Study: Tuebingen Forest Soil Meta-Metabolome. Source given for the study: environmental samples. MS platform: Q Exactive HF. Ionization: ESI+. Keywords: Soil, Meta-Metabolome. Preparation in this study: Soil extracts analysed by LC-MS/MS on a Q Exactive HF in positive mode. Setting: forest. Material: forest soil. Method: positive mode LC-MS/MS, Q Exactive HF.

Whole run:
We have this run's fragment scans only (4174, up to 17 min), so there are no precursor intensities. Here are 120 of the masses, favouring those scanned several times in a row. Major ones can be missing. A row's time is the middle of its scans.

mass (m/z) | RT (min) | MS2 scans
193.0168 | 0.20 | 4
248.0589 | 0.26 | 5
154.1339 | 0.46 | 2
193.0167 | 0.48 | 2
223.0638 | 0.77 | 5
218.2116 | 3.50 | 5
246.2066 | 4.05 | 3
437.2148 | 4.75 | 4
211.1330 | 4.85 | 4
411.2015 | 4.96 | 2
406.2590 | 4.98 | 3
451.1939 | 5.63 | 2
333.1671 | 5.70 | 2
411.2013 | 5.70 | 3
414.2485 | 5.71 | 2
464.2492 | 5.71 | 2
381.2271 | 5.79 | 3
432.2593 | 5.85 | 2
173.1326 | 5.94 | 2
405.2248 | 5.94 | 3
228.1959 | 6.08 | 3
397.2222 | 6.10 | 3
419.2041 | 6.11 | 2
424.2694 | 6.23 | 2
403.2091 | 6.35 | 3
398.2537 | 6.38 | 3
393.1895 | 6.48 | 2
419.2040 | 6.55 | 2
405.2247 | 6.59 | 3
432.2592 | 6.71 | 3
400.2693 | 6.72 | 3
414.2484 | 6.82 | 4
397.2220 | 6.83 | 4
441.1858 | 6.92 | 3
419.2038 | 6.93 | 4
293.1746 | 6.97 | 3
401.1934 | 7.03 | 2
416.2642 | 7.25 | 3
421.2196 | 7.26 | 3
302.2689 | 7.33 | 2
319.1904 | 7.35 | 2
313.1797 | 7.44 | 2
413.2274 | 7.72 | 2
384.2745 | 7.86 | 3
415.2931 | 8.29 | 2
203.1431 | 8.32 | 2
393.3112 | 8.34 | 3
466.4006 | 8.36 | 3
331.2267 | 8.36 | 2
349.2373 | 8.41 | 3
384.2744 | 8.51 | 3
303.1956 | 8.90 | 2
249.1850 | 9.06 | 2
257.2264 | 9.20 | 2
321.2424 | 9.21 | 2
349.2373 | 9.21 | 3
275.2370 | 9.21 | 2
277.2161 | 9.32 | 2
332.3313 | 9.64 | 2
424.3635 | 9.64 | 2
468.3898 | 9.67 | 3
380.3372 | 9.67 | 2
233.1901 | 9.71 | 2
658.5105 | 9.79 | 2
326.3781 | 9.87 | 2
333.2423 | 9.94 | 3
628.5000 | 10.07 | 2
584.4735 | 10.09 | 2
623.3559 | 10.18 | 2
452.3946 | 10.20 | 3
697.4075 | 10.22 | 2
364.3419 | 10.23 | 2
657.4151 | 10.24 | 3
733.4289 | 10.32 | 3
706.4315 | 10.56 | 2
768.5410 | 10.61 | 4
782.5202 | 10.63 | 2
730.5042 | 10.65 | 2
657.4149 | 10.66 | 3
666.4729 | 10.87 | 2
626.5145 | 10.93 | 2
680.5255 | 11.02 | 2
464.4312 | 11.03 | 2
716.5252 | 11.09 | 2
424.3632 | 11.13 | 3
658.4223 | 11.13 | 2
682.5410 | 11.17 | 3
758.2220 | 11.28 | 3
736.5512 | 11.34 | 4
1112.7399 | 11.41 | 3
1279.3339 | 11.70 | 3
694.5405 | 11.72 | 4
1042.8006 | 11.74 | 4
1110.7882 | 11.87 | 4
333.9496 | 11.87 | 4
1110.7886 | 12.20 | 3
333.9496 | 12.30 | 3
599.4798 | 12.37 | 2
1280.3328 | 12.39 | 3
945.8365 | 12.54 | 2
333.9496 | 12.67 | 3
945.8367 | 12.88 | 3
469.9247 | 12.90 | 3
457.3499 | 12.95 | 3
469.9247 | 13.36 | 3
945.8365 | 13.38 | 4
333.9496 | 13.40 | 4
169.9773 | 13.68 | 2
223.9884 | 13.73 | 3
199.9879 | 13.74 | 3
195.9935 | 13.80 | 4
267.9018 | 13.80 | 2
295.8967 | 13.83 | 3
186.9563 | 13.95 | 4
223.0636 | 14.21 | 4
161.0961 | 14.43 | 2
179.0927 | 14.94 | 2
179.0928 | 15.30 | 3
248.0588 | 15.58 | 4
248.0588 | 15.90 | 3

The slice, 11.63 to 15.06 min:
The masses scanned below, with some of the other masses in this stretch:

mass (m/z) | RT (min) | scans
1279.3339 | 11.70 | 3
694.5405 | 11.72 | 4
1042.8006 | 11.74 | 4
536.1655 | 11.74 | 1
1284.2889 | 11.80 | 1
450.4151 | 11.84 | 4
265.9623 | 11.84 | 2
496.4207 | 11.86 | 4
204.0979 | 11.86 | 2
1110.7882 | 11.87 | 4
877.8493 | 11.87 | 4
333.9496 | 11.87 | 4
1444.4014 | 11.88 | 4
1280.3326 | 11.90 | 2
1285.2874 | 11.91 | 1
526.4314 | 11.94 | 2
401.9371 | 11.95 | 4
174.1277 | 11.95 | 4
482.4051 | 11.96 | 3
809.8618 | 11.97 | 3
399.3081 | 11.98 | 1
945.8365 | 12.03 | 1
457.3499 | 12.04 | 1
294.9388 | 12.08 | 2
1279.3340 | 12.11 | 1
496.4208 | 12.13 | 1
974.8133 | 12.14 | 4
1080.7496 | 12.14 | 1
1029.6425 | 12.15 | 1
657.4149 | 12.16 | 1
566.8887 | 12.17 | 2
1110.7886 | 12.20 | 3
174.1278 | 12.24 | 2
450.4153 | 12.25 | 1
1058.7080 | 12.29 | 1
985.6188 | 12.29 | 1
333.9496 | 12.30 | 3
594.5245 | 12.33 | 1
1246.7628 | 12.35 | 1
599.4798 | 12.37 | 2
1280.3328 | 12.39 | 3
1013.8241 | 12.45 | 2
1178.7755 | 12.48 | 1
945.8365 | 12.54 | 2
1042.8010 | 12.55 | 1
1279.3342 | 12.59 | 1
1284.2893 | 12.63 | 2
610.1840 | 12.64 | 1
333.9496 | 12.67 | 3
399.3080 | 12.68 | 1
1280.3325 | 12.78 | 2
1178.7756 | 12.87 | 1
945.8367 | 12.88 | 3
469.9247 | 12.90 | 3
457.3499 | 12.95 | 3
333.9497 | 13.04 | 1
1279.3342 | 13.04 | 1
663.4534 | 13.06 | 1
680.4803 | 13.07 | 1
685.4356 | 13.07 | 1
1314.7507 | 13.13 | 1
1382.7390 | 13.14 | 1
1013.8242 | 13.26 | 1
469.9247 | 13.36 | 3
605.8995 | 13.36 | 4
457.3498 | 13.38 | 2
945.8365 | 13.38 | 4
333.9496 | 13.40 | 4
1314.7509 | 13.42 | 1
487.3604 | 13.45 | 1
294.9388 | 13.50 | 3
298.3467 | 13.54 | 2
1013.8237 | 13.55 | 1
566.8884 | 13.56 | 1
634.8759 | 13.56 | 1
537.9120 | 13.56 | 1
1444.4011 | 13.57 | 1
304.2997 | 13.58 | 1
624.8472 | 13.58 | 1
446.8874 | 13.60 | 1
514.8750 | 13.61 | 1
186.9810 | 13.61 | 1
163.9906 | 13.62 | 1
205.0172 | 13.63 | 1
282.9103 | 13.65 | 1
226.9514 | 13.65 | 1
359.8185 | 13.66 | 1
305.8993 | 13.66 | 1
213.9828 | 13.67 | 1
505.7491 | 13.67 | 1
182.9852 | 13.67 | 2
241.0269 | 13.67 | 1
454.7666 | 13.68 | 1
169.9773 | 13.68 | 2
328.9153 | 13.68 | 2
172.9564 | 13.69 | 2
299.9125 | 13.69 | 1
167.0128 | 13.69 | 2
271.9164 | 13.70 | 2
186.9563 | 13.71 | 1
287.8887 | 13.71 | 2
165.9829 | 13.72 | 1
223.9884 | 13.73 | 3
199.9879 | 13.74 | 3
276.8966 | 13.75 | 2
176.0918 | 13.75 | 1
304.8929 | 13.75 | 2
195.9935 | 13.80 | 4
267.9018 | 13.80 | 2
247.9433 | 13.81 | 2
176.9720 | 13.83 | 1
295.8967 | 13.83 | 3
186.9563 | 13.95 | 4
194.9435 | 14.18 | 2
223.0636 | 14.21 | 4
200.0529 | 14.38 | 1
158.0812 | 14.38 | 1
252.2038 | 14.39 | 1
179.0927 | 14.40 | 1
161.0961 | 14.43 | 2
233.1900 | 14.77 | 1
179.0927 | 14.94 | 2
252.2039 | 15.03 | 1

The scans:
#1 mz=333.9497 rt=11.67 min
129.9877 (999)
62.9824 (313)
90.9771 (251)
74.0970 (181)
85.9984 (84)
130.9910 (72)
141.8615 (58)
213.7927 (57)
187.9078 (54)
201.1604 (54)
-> Reads as inorganic or metal-containing ion. (p = 0.80)

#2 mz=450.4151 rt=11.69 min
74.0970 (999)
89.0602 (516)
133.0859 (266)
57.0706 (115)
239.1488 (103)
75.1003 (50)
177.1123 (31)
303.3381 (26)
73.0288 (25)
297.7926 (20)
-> Best ion formula, uncertain: C25H56NO5+. (p = 0.66).
Peaks: 57.0706 C4H9+

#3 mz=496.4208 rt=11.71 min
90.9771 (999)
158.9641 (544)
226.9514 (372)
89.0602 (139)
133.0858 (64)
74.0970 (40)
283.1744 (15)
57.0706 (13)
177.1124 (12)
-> Best ion formula, uncertain: C26H58NO7+. Much of the strong signal is not assigned to this ion.

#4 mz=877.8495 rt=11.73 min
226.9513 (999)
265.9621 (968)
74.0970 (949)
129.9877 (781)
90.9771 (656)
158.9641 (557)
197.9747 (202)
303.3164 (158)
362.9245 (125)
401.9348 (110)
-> Low-mass fragments fit 74.0970 C4H12N+.

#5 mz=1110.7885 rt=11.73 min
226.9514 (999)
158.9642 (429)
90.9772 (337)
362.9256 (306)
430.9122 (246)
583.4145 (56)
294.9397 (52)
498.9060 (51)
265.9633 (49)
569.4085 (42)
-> Reads as salt cluster ion. (p = 0.89)

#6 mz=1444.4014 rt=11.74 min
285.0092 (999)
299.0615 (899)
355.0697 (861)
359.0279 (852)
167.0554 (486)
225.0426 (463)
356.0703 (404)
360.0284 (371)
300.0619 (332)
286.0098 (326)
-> Reads as siloxane background ion. (p = 0.95)

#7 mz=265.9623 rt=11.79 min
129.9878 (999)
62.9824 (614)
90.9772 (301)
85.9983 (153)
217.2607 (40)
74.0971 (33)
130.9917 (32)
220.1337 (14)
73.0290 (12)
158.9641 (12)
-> Reads as inorganic or metal-containing ion. (p = 0.80)

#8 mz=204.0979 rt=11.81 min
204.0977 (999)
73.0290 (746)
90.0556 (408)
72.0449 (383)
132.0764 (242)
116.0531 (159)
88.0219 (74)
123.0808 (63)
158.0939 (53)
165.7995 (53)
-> Best ion formula, uncertain: C7H14N3O4+. (p = 0.82).
Peaks: 204.0977 C7H14N3O4+ (precursor); 132.0764 C4H10N3O2+ (C3H4O2 lost); 90.0556 C3H8NO2+ (C4H6N2O2 lost); 73.0290 C3H5O2+ (C4H9N3O2 lost); 72.0449 C3H6NO+ (C4H8N2O3 lost)

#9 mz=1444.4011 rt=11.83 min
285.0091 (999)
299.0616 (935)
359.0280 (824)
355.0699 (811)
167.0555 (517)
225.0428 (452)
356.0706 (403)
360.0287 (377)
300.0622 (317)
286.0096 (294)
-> Reads as siloxane background ion. (p = 0.95)

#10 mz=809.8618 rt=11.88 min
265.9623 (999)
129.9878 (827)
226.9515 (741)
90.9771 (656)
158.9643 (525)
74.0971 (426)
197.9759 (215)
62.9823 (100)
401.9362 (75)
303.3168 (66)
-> Low-mass fragments fit 74.0971 C4H12N+.

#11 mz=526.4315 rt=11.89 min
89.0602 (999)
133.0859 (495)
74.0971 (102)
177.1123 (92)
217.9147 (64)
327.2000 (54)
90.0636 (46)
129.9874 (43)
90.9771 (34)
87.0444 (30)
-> Best ion formula, uncertain: C27H60NO8+. (p = 0.62). Likely class: Organooxygen compounds.
Chance of each structure for C27H56O8 [M+NH4]+: CCCCCCCCCCCCCOCCOCCOCCOCCOCCOCCOCCO, p=0.24; CC(C)CCCCCCCCCCOCCOCCOCCOCCOCCOCCOCCO, p=0.03; CCCCCCCCCCCC(C)OCCOCCOCCOCCOCCOCCOCCO (in silico), p=0.03; something else, p=0.70

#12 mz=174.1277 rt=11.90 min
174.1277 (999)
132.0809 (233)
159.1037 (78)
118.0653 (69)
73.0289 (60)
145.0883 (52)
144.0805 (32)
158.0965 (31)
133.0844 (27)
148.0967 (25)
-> Likely 2,2,4-Trimethyl-1,2-dihydroquinoline, CC1=CC(C)(C)Nc2ccccc21 (C12H15N, [M+H]+). (p = 0.73).
Peaks: 174.1277 C12H16N+ (precursor); 159.1037 C11H13N+•; 158.0965 C11H12N+ (CH4 lost); 145.0883 C10H11N+•; 144.0805 C10H10N+ (C2H6 lost); 132.0809 C9H10N+ (C3H6 lost); 118.0653 C8H8N+ (C4H8 lost)
Chance of each structure for C12H15N [M+H]+: 2,2,4-Trimethyl-1,2-dihydroquinoline, CC1=CC(C)(C)Nc2ccccc21, p=0.73; something else, p=0.27

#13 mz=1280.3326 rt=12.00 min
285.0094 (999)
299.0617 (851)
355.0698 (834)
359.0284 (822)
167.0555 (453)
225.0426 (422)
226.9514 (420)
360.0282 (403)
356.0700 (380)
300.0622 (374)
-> Reads as siloxane background ion. (p = 0.95)

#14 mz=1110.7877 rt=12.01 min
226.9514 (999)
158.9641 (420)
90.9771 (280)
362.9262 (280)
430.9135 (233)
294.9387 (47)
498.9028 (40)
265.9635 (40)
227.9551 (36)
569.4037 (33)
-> Reads as salt cluster ion. (p = 0.89)

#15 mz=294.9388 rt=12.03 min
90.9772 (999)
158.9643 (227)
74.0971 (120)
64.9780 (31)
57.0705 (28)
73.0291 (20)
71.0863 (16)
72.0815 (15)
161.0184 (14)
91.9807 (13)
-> Reads as salt cluster ion. (p = 0.80)

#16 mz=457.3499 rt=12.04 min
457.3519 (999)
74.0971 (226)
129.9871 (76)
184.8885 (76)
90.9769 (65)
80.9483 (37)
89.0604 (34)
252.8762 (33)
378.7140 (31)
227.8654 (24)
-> Best ion formula, uncertain: C24H50NaO6+. This ion alone may not settle the call.

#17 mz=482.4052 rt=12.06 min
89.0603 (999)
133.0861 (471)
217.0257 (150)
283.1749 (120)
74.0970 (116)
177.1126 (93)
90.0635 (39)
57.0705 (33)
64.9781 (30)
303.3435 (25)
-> C25H56NO7+; most likely C25H52O7 as [M+NH4]+. No structure assigned. (p = 0.89).
Peaks: 283.1749 C12H27O7+ (C13H29N lost)
Chance of each structure for C25H52O7 [M+NH4]+: CCCCCCCCCCCCCOCCOCCOCCOCCOCCOCCO, p=0.28; CCCCCCCCCCCC(C)OCCOCCOCCOCCOCCOCCO (in silico), p=0.06; something else, p=0.66

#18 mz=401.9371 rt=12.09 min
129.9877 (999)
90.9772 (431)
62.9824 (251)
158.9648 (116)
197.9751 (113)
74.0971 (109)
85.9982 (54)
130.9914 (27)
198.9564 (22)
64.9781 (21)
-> Reads as inorganic or metal-containing ion. (p = 0.80)

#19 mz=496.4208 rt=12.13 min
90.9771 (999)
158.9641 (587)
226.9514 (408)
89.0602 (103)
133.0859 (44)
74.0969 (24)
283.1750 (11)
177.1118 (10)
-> Best ion formula, uncertain: C26H58NO7+. Much of the strong signal is not assigned to this ion.

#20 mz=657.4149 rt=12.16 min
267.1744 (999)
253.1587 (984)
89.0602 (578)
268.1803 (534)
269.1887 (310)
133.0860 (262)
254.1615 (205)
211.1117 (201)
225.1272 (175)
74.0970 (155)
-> Low-mass fragments fit 89.0602 C4H9O2+, 74.0970 C4H12N+.

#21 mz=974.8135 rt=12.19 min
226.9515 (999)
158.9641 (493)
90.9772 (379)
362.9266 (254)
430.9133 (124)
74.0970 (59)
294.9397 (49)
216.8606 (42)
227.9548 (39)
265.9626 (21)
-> Reads as salt cluster ion. (p = 0.88)

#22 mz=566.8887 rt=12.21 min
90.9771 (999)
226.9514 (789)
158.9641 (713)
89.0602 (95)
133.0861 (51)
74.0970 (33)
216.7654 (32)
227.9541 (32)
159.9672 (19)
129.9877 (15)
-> Reads as salt cluster ion. (p = 0.80)

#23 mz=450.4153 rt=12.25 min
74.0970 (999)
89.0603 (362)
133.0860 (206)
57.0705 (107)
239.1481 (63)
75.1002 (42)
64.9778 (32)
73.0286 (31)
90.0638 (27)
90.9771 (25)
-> Best ion formula, uncertain: C25H56NO5+. (p = 0.66).
Peaks: 57.0705 C4H9+

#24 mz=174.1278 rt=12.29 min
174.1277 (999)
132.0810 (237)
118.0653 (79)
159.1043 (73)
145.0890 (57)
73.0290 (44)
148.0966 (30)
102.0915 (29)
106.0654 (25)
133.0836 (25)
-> Likely 2,2,4-Trimethyl-1,2-dihydroquinoline, CC1=CC(C)(C)Nc2ccccc21 (C12H15N, [M+H]+). (p = 0.83).
Peaks: 174.1277 C12H16N+ (precursor); 159.1043 C11H13N+•; 145.0890 C10H11N+•; 132.0810 C9H10N+ (C3H6 lost); 118.0653 C8H8N+ (C4H8 lost); 106.0654 C7H8N+ (C5H8 lost)
Chance of each structure for C12H15N [M+H]+: 2,2,4-Trimethyl-1,2-dihydroquinoline, CC1=CC(C)(C)Nc2ccccc21, p=0.83; something else, p=0.17

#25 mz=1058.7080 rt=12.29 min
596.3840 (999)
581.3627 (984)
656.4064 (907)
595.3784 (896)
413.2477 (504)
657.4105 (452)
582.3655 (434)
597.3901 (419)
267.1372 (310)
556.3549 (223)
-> No annotation.

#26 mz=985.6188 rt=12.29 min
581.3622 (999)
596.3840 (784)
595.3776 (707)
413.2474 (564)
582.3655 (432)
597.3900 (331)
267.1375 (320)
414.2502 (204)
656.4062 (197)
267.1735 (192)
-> Not annotated.

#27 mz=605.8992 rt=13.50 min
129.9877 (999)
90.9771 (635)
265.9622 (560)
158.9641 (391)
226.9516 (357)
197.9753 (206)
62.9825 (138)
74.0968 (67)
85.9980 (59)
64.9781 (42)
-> Reads as inorganic or metal-containing ion. (p = 0.80)

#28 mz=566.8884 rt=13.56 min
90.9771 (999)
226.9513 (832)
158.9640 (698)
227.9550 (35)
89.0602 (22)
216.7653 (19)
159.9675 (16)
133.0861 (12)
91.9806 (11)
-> Reads as salt cluster ion. (p = 0.80)

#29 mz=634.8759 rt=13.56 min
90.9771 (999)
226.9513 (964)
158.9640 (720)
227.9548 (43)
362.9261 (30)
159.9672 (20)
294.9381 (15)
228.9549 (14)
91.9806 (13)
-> Reads as salt cluster ion. (p = 0.80)

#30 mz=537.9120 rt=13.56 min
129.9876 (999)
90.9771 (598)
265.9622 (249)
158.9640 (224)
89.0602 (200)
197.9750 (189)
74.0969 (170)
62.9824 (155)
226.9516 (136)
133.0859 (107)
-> Reads as inorganic or metal-containing ion. (p = 0.80)

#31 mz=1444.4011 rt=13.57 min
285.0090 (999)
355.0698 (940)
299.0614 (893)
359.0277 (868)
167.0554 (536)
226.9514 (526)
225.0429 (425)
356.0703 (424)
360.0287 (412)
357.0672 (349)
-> Reads as siloxane background ion. (p = 0.95)

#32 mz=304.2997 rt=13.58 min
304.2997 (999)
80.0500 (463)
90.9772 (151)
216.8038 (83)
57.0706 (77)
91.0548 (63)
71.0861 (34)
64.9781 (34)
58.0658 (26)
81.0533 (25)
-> [M]+ of C21H38N; a weak lead is Benzododecinium, CCCCCCCCCCCC[N+](C)(C)Cc1ccccc1 or something close to it. (p = 0.52).
Peaks: 304.2997 C21H38N+ (precursor); 91.0548 C7H7+; 80.0500 C5H6N+; 71.0861 C5H11+; 58.0658 C3H8N+; 57.0706 C4H9+
Chance of each structure for C21H38N [M]+: Benzododecinium, CCCCCCCCCCCC[N+](C)(C)Cc1ccccc1, p=0.25; Cetylpyridinium, CCCCCCCCCCCCCCCC[n+]1ccccc1, p=0.10; something else, p=0.65

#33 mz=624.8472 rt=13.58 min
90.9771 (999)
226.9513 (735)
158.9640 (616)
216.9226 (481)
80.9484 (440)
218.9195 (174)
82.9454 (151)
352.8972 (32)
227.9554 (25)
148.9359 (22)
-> Reads as inorganic or metal-containing ion. (p = 0.80)

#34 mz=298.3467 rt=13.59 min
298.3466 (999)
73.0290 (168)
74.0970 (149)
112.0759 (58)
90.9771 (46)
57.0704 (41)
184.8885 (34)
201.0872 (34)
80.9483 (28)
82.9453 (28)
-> Best ion formula, uncertain: C20H44N+.

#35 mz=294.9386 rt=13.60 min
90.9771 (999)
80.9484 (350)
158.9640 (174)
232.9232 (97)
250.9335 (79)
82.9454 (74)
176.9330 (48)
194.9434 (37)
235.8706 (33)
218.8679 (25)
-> Reads as salt cluster ion. (p = 0.80)

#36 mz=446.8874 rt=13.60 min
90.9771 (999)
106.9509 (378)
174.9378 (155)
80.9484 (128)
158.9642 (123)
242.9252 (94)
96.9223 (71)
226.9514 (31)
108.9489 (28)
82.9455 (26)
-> Reads as inorganic or metal-containing ion. (p = 0.80)

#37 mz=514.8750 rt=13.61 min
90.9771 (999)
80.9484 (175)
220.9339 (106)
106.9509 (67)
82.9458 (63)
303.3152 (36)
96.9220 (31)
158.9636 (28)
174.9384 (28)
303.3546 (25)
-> Reads as inorganic or metal-containing ion. (p = 0.80)

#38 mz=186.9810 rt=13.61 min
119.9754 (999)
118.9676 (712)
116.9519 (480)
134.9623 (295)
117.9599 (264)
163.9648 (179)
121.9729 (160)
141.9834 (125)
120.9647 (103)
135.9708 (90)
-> Reads as inorganic or metal-containing ion. (p = 0.80)

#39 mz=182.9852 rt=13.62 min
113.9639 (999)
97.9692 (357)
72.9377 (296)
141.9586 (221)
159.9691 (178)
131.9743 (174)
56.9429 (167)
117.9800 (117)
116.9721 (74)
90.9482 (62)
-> Reads as inorganic or metal-containing ion. (p = 0.80)

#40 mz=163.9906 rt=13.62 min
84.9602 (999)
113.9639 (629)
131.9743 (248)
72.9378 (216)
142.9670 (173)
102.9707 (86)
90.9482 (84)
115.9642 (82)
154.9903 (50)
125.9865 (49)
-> Reads as inorganic or metal-containing ion. (p = 0.80)

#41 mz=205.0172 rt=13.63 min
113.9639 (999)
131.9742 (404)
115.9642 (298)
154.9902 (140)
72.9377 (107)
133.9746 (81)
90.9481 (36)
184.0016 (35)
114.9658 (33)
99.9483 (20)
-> Reads as inorganic or metal-containing ion. (p = 0.80)

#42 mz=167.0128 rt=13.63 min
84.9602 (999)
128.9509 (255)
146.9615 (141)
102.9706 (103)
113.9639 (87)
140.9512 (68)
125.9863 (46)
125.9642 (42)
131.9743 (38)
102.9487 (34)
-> Reads as inorganic or metal-containing ion. (p = 0.65)

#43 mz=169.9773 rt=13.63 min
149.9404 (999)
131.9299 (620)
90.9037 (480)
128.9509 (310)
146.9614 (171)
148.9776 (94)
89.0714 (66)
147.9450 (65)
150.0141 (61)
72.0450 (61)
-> Reads as inorganic or metal-containing ion. (p = 0.80)

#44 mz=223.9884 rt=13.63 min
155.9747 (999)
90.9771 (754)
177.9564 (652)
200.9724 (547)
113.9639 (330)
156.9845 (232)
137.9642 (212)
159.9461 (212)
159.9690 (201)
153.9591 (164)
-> Reads as inorganic or metal-containing ion. (p = 0.80)

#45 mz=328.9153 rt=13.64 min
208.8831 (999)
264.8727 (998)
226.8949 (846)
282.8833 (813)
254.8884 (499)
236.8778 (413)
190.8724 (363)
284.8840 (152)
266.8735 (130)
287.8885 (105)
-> Reads as inorganic or metal-containing ion. (p = 0.80)

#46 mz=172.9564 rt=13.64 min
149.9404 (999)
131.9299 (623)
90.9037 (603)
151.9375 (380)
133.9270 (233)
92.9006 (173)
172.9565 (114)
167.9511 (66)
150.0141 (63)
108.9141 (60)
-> Reads as inorganic or metal-containing ion. (p = 0.80)

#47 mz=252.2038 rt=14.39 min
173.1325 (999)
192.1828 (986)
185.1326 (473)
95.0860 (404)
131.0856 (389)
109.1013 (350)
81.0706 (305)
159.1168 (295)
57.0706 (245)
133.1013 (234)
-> Tentatively Sclareolide, CC1(C)CCCC2(C)C1CCC1(C)OC(=O)CC12 (C16H26O2, [M+H]+). The selected precursor is its M+1 isotope peak. (p = 0.70)

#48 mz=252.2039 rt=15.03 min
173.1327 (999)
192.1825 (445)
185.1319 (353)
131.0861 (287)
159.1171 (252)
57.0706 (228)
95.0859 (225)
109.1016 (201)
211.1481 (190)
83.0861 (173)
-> Tentatively Sclareolide, CC1(C)CCCC2(C)C1CCC1(C)OC(=O)CC12 (C16H26O2, [M+H]+). The selected precursor is its M+1 isotope peak. (p = 0.63)

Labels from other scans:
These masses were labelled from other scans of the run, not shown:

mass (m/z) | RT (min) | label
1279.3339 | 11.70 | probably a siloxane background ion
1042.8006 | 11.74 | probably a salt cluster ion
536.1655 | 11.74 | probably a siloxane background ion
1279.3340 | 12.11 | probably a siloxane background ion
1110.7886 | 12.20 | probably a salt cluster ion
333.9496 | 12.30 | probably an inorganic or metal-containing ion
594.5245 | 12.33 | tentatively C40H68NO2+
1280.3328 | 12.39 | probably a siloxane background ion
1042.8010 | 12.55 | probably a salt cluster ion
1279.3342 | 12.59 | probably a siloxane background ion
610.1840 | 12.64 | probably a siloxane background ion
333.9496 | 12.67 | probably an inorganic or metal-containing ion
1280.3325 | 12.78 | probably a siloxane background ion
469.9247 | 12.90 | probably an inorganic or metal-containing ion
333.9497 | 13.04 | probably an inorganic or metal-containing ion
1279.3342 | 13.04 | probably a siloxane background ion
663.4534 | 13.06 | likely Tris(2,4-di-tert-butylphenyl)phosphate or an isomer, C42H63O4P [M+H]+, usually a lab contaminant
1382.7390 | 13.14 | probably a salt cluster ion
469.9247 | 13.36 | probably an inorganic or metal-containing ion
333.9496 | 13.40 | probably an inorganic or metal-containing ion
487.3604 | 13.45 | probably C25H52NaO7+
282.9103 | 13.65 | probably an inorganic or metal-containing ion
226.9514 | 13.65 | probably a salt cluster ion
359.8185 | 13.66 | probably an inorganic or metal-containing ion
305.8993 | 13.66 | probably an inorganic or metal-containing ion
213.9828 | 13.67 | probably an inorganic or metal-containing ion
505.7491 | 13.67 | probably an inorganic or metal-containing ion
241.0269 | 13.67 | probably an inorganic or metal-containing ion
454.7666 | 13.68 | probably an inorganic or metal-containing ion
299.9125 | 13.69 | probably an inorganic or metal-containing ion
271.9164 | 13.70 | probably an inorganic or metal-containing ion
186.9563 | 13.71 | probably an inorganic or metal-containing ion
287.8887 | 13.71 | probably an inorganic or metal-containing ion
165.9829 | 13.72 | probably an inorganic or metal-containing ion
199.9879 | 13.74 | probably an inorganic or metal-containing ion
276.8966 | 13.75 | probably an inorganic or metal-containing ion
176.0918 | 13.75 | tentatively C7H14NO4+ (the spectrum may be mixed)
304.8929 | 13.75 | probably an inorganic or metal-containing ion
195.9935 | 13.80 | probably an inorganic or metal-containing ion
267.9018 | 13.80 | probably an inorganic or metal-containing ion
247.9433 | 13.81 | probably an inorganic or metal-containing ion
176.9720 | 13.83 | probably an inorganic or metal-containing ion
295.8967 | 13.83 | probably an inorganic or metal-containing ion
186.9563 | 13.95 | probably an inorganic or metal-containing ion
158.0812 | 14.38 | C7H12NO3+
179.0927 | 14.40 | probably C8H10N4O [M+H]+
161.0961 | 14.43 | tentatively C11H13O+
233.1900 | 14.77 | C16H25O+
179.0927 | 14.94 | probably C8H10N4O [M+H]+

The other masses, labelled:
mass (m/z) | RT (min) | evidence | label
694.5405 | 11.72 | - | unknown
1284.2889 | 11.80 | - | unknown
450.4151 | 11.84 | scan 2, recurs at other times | tentatively C25H56NO5+ (perhaps background, or a peak's tail)
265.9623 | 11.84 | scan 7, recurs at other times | probably an inorganic or metal-containing ion (perhaps background, or a peak's tail)
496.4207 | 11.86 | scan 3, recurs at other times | tentatively C26H58NO7+ (the spectrum may be mixed) (perhaps background, or a peak's tail)
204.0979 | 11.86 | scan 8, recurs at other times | tentatively C7H14N3O4+ (perhaps background, or a peak's tail)
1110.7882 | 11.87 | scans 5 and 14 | probably a salt cluster ion
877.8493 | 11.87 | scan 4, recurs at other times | unknown (perhaps background, or a peak's tail)
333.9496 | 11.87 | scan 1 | probably an inorganic or metal-containing ion
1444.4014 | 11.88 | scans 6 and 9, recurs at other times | probably a siloxane background ion (perhaps background, or a peak's tail)
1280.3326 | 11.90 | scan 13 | probably a siloxane background ion
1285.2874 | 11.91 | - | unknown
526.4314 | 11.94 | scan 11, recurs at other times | tentatively C27H60NO8+ (perhaps background, or a peak's tail)
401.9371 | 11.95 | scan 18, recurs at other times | probably an inorganic or metal-containing ion (perhaps background, or a peak's tail)
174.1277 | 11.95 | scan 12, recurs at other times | likely 2,2,4-Trimethyl-1,2-dihydroquinoline, C12H15N [M+H]+, usually a lab contaminant (perhaps background, or a peak's tail)
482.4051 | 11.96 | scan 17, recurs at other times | probably C25H52O7 [M+NH4]+ (perhaps background, or a peak's tail)
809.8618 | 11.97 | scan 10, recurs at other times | unknown (perhaps background, or a peak's tail)
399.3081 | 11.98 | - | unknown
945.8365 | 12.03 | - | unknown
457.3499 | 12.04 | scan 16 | tentatively C24H50NaO6+
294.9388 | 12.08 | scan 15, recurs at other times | probably a salt cluster ion (perhaps background, or a peak's tail)
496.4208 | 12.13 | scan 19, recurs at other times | tentatively C26H58NO7+ (the spectrum may be mixed) (perhaps background, or a peak's tail)
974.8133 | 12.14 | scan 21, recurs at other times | probably a salt cluster ion (perhaps background, or a peak's tail)
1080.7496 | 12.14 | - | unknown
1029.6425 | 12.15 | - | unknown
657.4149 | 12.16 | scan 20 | unknown
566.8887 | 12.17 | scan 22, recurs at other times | probably a salt cluster ion (perhaps background, or a peak's tail)
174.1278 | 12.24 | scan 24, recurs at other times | likely 2,2,4-Trimethyl-1,2-dihydroquinoline, C12H15N [M+H]+, usually a lab contaminant (perhaps background, or a peak's tail)
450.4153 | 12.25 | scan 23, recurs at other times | tentatively C25H56NO5+ (perhaps background, or a peak's tail)
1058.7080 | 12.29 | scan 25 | unknown
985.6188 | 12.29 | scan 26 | unknown
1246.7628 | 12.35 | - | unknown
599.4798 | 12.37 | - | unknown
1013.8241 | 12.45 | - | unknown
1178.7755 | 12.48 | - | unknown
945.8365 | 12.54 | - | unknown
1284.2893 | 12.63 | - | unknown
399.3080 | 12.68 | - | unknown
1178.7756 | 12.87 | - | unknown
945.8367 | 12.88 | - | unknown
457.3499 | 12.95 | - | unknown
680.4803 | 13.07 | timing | probably [M+NH4]+ of the molecule that gives 663.4534 (likely Tris(2,4-di-tert-butylphenyl)phosphate or an isomer), usually a lab contaminant
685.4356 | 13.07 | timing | probably [M+Na]+ of the molecule that gives 663.4534 (likely Tris(2,4-di-tert-butylphenyl)phosphate or an isomer), usually a lab contaminant
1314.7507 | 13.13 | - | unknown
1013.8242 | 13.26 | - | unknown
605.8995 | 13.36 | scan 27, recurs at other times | probably an inorganic or metal-containing ion (perhaps background, or a peak's tail)
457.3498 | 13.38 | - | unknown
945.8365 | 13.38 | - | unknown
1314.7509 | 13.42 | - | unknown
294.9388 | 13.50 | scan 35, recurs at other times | probably a salt cluster ion (perhaps background, or a peak's tail)
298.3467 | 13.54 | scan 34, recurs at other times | tentatively C20H44N+ (perhaps background, or a peak's tail)
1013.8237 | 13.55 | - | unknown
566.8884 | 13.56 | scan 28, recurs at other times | probably a salt cluster ion (perhaps background, or a peak's tail)
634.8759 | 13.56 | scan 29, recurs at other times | probably a salt cluster ion (perhaps background, or a peak's tail)
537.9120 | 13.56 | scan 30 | probably an inorganic or metal-containing ion
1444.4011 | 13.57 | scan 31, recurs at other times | probably a siloxane background ion (perhaps background, or a peak's tail)
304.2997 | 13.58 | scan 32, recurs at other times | tentatively Benzododecinium or an isomer, C21H38N [M]+, usually a lab contaminant (perhaps background, or a peak's tail)
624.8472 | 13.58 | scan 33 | probably an inorganic or metal-containing ion
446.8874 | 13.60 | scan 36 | probably an inorganic or metal-containing ion
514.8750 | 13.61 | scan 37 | probably an inorganic or metal-containing ion
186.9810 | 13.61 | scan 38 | probably an inorganic or metal-containing ion
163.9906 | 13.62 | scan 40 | probably an inorganic or metal-containing ion
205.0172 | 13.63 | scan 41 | probably an inorganic or metal-containing ion
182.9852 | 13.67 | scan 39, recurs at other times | probably an inorganic or metal-containing ion (perhaps background, or a peak's tail)
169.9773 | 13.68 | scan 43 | probably an inorganic or metal-containing ion
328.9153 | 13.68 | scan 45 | probably an inorganic or metal-containing ion
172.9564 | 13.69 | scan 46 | probably an inorganic or metal-containing ion
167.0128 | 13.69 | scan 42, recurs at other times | probably an inorganic or metal-containing ion (perhaps background, or a peak's tail)
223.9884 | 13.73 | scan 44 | probably an inorganic or metal-containing ion
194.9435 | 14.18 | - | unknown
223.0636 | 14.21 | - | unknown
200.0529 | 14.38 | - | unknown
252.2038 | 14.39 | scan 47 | perhaps an isotope peak of C16H27O2+
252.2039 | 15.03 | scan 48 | perhaps an isotope peak of C16H27O2+

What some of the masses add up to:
- At 13.06 min, 3 masses probably come from one molecule, likely Tris(2,4-di-tert-butylphenyl)phosphate or an isomer (C42H63O4P), usually a lab contaminant: 663.4534 [M+H]+, 685.4356 [M+Na]+ and 680.4803 [M+NH4]+.